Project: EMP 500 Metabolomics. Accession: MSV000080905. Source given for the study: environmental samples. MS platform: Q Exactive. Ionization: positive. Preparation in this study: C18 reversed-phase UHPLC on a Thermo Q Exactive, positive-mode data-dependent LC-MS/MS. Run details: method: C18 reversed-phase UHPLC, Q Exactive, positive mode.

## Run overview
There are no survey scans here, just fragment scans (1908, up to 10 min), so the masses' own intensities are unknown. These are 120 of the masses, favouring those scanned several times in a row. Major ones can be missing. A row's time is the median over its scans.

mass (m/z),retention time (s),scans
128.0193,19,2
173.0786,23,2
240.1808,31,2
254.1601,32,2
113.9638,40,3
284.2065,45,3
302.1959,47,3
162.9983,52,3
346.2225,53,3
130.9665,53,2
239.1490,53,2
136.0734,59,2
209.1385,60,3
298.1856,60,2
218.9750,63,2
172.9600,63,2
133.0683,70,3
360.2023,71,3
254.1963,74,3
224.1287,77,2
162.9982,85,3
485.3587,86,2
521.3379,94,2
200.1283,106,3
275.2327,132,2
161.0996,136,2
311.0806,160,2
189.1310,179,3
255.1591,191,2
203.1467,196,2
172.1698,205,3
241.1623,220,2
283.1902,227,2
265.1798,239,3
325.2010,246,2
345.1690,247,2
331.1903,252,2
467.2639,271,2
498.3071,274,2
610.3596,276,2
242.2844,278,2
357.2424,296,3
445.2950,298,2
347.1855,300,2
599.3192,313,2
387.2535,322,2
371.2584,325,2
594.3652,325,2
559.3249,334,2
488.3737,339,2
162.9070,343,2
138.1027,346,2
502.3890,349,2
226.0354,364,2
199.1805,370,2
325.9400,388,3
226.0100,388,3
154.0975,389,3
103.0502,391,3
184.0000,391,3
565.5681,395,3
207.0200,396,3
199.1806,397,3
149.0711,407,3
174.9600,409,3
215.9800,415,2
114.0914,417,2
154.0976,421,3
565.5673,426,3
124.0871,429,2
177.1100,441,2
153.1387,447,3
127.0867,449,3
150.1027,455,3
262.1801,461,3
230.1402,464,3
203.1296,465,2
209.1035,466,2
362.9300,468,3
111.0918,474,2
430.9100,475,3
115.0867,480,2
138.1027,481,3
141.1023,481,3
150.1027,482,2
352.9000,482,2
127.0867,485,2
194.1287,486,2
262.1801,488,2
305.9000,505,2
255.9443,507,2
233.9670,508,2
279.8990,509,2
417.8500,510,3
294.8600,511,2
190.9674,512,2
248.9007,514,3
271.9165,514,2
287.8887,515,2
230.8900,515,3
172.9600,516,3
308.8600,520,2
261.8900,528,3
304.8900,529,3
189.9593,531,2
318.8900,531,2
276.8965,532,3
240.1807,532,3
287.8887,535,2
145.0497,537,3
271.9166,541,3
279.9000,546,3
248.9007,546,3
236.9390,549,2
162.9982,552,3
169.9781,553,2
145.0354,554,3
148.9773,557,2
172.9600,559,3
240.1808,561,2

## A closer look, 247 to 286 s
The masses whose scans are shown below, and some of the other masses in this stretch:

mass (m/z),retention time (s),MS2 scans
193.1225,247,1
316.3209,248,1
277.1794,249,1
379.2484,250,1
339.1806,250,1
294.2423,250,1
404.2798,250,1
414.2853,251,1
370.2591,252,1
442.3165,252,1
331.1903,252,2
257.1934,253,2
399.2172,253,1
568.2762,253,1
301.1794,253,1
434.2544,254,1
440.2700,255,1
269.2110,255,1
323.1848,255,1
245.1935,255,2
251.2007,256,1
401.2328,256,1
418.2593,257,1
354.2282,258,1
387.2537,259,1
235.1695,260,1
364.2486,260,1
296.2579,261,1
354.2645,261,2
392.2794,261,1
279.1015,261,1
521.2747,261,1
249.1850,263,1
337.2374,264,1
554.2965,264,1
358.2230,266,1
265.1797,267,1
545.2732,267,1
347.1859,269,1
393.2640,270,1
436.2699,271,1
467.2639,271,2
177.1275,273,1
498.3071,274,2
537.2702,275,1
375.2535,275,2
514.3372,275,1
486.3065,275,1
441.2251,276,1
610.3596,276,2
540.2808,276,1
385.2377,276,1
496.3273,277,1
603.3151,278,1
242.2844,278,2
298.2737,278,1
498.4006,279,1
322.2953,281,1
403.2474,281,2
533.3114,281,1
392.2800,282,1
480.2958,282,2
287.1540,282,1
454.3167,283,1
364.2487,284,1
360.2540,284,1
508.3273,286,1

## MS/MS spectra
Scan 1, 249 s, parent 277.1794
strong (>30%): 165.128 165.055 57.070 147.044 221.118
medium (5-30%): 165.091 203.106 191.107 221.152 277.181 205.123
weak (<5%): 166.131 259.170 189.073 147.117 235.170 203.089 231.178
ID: Composition C17H25O3+; not identified further. Confidence 1.00. Class: Cinnamic acids and derivatives.

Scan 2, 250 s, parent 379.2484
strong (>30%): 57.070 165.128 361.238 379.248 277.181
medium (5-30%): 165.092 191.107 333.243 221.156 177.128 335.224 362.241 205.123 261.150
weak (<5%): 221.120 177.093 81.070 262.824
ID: Composition C22H35O5+; not identified further. Confidence 1.00.

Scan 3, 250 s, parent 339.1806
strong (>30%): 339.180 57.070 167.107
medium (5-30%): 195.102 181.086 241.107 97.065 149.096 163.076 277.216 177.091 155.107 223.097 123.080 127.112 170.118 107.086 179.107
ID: Composition C18H27O6+; not identified further. Confidence 0.91.

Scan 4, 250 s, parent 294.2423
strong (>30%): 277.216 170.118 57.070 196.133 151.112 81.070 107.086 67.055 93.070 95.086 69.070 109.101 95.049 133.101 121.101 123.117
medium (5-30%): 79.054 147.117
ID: Composition C18H32NO2+; not identified further. Confidence 0.98.

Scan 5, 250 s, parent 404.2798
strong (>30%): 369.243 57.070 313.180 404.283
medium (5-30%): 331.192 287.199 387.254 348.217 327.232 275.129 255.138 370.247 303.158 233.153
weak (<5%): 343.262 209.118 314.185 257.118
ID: Losses from the precursor: NH3 to 387.254, H2O + NH3 to 369.243, C4H8 to 348.217. Low-mass fragments fit 57.070 C4H9+. Tentative formulas, best first: C24H38NO4+ 0.86.

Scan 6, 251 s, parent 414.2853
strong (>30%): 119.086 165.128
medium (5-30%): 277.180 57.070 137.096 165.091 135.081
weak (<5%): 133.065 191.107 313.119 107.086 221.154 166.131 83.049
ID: Ion C22H40NO6+, likely [M+NH4]+ of C22H36O6; structure open. Confidence 0.86.

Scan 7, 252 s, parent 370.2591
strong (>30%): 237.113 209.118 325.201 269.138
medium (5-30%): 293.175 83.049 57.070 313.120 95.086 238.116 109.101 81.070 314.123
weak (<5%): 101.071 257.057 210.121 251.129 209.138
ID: Losses from the precursor: C2H7N to 325.201. Tentative composition C20H36NO5+. Confidence 0.60.

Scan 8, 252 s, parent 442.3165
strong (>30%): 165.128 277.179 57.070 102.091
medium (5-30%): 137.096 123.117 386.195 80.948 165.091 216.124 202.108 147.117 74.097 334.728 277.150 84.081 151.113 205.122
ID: Tentative composition C24H44NO6+. This scan alone may not settle the call. Confidence 0.76.

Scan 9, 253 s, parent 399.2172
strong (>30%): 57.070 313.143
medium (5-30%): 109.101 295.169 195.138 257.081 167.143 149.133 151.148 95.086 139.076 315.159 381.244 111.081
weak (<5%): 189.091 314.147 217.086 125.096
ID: Composition C24H31O5+; not identified further. Confidence 0.96.

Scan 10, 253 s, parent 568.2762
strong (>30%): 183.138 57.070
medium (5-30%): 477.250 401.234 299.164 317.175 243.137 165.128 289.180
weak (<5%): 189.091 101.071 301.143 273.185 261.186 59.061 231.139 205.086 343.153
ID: Ion C28H42NO11+, likely [M+NH4]+ of C28H38O11; structure open. This scan alone may not settle the call. Confidence 0.76.

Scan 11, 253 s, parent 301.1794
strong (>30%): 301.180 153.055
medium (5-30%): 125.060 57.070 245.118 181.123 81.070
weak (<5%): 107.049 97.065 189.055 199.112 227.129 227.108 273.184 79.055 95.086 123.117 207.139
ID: Composition C19H25O3+; not identified further. Confidence 0.96.

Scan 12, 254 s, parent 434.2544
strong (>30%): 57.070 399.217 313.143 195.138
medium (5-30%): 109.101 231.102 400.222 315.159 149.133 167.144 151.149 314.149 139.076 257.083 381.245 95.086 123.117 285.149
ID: Ion C24H36NO6+, likely [M+NH4]+ of C24H32O6; structure open. Confidence 0.90.

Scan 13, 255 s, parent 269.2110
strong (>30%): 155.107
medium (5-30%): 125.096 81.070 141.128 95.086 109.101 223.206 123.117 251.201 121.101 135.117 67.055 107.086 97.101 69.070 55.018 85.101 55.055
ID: Losses from the precursor: H2O to 251.201, CH2O2 to 223.206. A weak lead: FA 16:2;O, C16H28O3, [M+H]+. Confidence 0.55.

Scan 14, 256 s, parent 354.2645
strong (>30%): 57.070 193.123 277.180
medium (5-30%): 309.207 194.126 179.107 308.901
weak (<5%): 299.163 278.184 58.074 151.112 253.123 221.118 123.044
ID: Ion C20H36NO4+, likely [M+NH4]+ of C20H32O4; structure open. Confidence 0.96.

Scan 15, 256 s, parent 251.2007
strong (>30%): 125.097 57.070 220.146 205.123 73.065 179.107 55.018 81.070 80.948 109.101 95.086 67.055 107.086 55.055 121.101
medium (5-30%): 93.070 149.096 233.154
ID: Elutes with scan 13, and the two masses fit one molecule, C16H28O3, as [M+H]+ there and [M+H-H2O]+ here. That would make the ion C16H27O2+.

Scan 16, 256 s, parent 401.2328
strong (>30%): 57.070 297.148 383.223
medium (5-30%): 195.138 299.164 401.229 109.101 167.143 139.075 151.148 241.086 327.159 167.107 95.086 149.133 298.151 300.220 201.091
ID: Composition C24H33O5+; not identified further. Confidence 0.97.

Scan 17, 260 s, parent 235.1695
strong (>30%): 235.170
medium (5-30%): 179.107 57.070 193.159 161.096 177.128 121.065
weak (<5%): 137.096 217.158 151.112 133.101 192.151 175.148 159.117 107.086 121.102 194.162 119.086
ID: Composition C15H23O2+; not identified further. Confidence 0.99.

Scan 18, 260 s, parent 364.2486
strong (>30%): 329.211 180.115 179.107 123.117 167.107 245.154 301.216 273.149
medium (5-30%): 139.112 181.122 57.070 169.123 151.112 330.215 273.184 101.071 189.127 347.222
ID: Composition C21H34NO4+; not identified further. Confidence 1.00.

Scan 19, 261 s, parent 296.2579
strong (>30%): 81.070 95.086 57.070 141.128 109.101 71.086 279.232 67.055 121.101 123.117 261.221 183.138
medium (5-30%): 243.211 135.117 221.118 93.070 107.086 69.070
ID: Composition C18H34NO2+; not identified further. Confidence 1.00.

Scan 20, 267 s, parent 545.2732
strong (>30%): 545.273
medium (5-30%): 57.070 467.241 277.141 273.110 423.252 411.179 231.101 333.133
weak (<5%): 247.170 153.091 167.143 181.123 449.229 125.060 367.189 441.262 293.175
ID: Low-mass fragments fit 57.070 C4H9+. Tentative formulas, best first: C28H42NaO9+ 0.14.

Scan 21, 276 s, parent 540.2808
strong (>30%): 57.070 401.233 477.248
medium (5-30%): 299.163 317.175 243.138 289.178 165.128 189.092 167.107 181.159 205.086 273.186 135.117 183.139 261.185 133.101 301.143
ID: Low-mass fragments fit 135.117 C10H15+, 133.101 C10H13+, 57.070 C4H9+. Tentative formulas, best first: C27H42NO10+ 0.76.

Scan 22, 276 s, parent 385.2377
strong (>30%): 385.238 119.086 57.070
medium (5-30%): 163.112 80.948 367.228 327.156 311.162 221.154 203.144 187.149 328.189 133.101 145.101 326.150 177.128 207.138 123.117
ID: Composition C24H33O4+; not identified further. Confidence 0.93.

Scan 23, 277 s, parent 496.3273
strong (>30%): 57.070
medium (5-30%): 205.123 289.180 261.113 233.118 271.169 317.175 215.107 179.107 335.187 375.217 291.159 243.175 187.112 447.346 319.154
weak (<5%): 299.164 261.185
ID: Ion C27H46NO7+, likely [M+NH4]+ of C27H42O7; structure open. Confidence 0.95.

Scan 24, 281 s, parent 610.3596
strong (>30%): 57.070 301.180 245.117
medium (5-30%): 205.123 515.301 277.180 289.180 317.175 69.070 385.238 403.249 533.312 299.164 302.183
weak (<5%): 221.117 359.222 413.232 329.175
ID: Ion C32H52NO10+, likely [M+NH4]+ of C32H48O10; structure open. Confidence 0.94.

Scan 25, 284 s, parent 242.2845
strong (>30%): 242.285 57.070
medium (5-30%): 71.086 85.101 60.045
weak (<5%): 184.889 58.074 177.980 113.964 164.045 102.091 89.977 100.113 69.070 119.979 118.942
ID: Composition C16H36N+; not identified further. Confidence 1.00. Class: Organonitrogen compounds.

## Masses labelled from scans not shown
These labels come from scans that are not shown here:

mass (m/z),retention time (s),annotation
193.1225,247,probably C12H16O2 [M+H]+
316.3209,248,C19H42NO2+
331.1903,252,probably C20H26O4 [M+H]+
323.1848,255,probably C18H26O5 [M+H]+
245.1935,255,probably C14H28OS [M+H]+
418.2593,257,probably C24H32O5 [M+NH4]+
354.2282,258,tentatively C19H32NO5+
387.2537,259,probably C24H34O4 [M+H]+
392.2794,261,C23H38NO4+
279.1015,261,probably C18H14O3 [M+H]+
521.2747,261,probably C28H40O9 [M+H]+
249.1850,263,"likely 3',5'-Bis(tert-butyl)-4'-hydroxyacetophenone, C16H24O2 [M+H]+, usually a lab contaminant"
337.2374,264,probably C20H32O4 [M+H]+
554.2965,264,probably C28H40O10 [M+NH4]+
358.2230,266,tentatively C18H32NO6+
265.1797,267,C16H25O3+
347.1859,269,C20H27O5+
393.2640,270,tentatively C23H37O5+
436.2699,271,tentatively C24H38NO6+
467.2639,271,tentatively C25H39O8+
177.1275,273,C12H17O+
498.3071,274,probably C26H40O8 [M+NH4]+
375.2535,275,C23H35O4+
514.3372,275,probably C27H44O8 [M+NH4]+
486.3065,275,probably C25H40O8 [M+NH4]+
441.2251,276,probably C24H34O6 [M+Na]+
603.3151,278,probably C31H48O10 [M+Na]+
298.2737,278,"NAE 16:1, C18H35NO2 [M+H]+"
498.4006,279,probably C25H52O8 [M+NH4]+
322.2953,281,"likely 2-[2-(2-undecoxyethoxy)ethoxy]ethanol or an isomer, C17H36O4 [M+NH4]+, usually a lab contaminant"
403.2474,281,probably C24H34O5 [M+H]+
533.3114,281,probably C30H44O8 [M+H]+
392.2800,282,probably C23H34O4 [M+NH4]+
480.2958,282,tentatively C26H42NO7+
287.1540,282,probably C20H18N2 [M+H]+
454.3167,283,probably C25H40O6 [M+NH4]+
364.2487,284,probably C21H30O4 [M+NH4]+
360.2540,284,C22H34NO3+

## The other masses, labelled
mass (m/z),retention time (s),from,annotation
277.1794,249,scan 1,C17H25O3+
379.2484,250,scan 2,C22H35O5+
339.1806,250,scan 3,C18H27O6+
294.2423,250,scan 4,C18H32NO2+
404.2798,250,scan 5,unknown
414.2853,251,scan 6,probably C22H36O6 [M+NH4]+
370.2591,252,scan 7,tentatively C20H36NO5+
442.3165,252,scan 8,tentatively C24H44NO6+
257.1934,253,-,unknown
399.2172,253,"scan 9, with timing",probably [M+H-H2O]+ of the molecule that gives 434.2544 (C24H32O6)
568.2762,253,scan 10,probably C28H38O11 [M+NH4]+
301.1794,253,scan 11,C19H25O3+
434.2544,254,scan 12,probably C24H32O6 [M+NH4]+
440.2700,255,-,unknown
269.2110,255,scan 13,"tentatively FA 16:2;O, C16H28O3 [M+H]+"
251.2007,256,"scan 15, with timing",probably [M+H-H2O]+ of the molecule that gives 269.2110 (tentatively FA 16:2;O)
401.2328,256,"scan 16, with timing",probably [M+H]+ of the molecule that gives 418.2593 (C24H32O5)
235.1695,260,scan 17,C15H23O2+
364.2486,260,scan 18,C21H34NO4+
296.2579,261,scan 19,C18H34NO2+
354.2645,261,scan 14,probably C20H32O4 [M+NH4]+
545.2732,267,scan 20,unknown
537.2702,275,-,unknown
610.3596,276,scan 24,probably C32H48O10 [M+NH4]+
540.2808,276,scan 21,unknown
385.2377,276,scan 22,C24H33O4+
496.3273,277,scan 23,probably C27H42O7 [M+NH4]+
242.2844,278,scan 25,C16H36N+
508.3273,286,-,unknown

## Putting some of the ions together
- At 254 s, 2 masses probably come from one molecule, C24H32O6: 434.2544 [M+NH4]+ and 399.2172 [M+H-H2O]+.
- At 255 s, 2 masses probably come from one molecule, tentatively FA 16:2;O (C16H28O3): 269.2110 [M+H]+ and 251.2007 [M+H-H2O]+.
- At 257 s, 2 masses probably come from one molecule, C24H32O5: 418.2593 [M+NH4]+ and 401.2328 [M+H]+.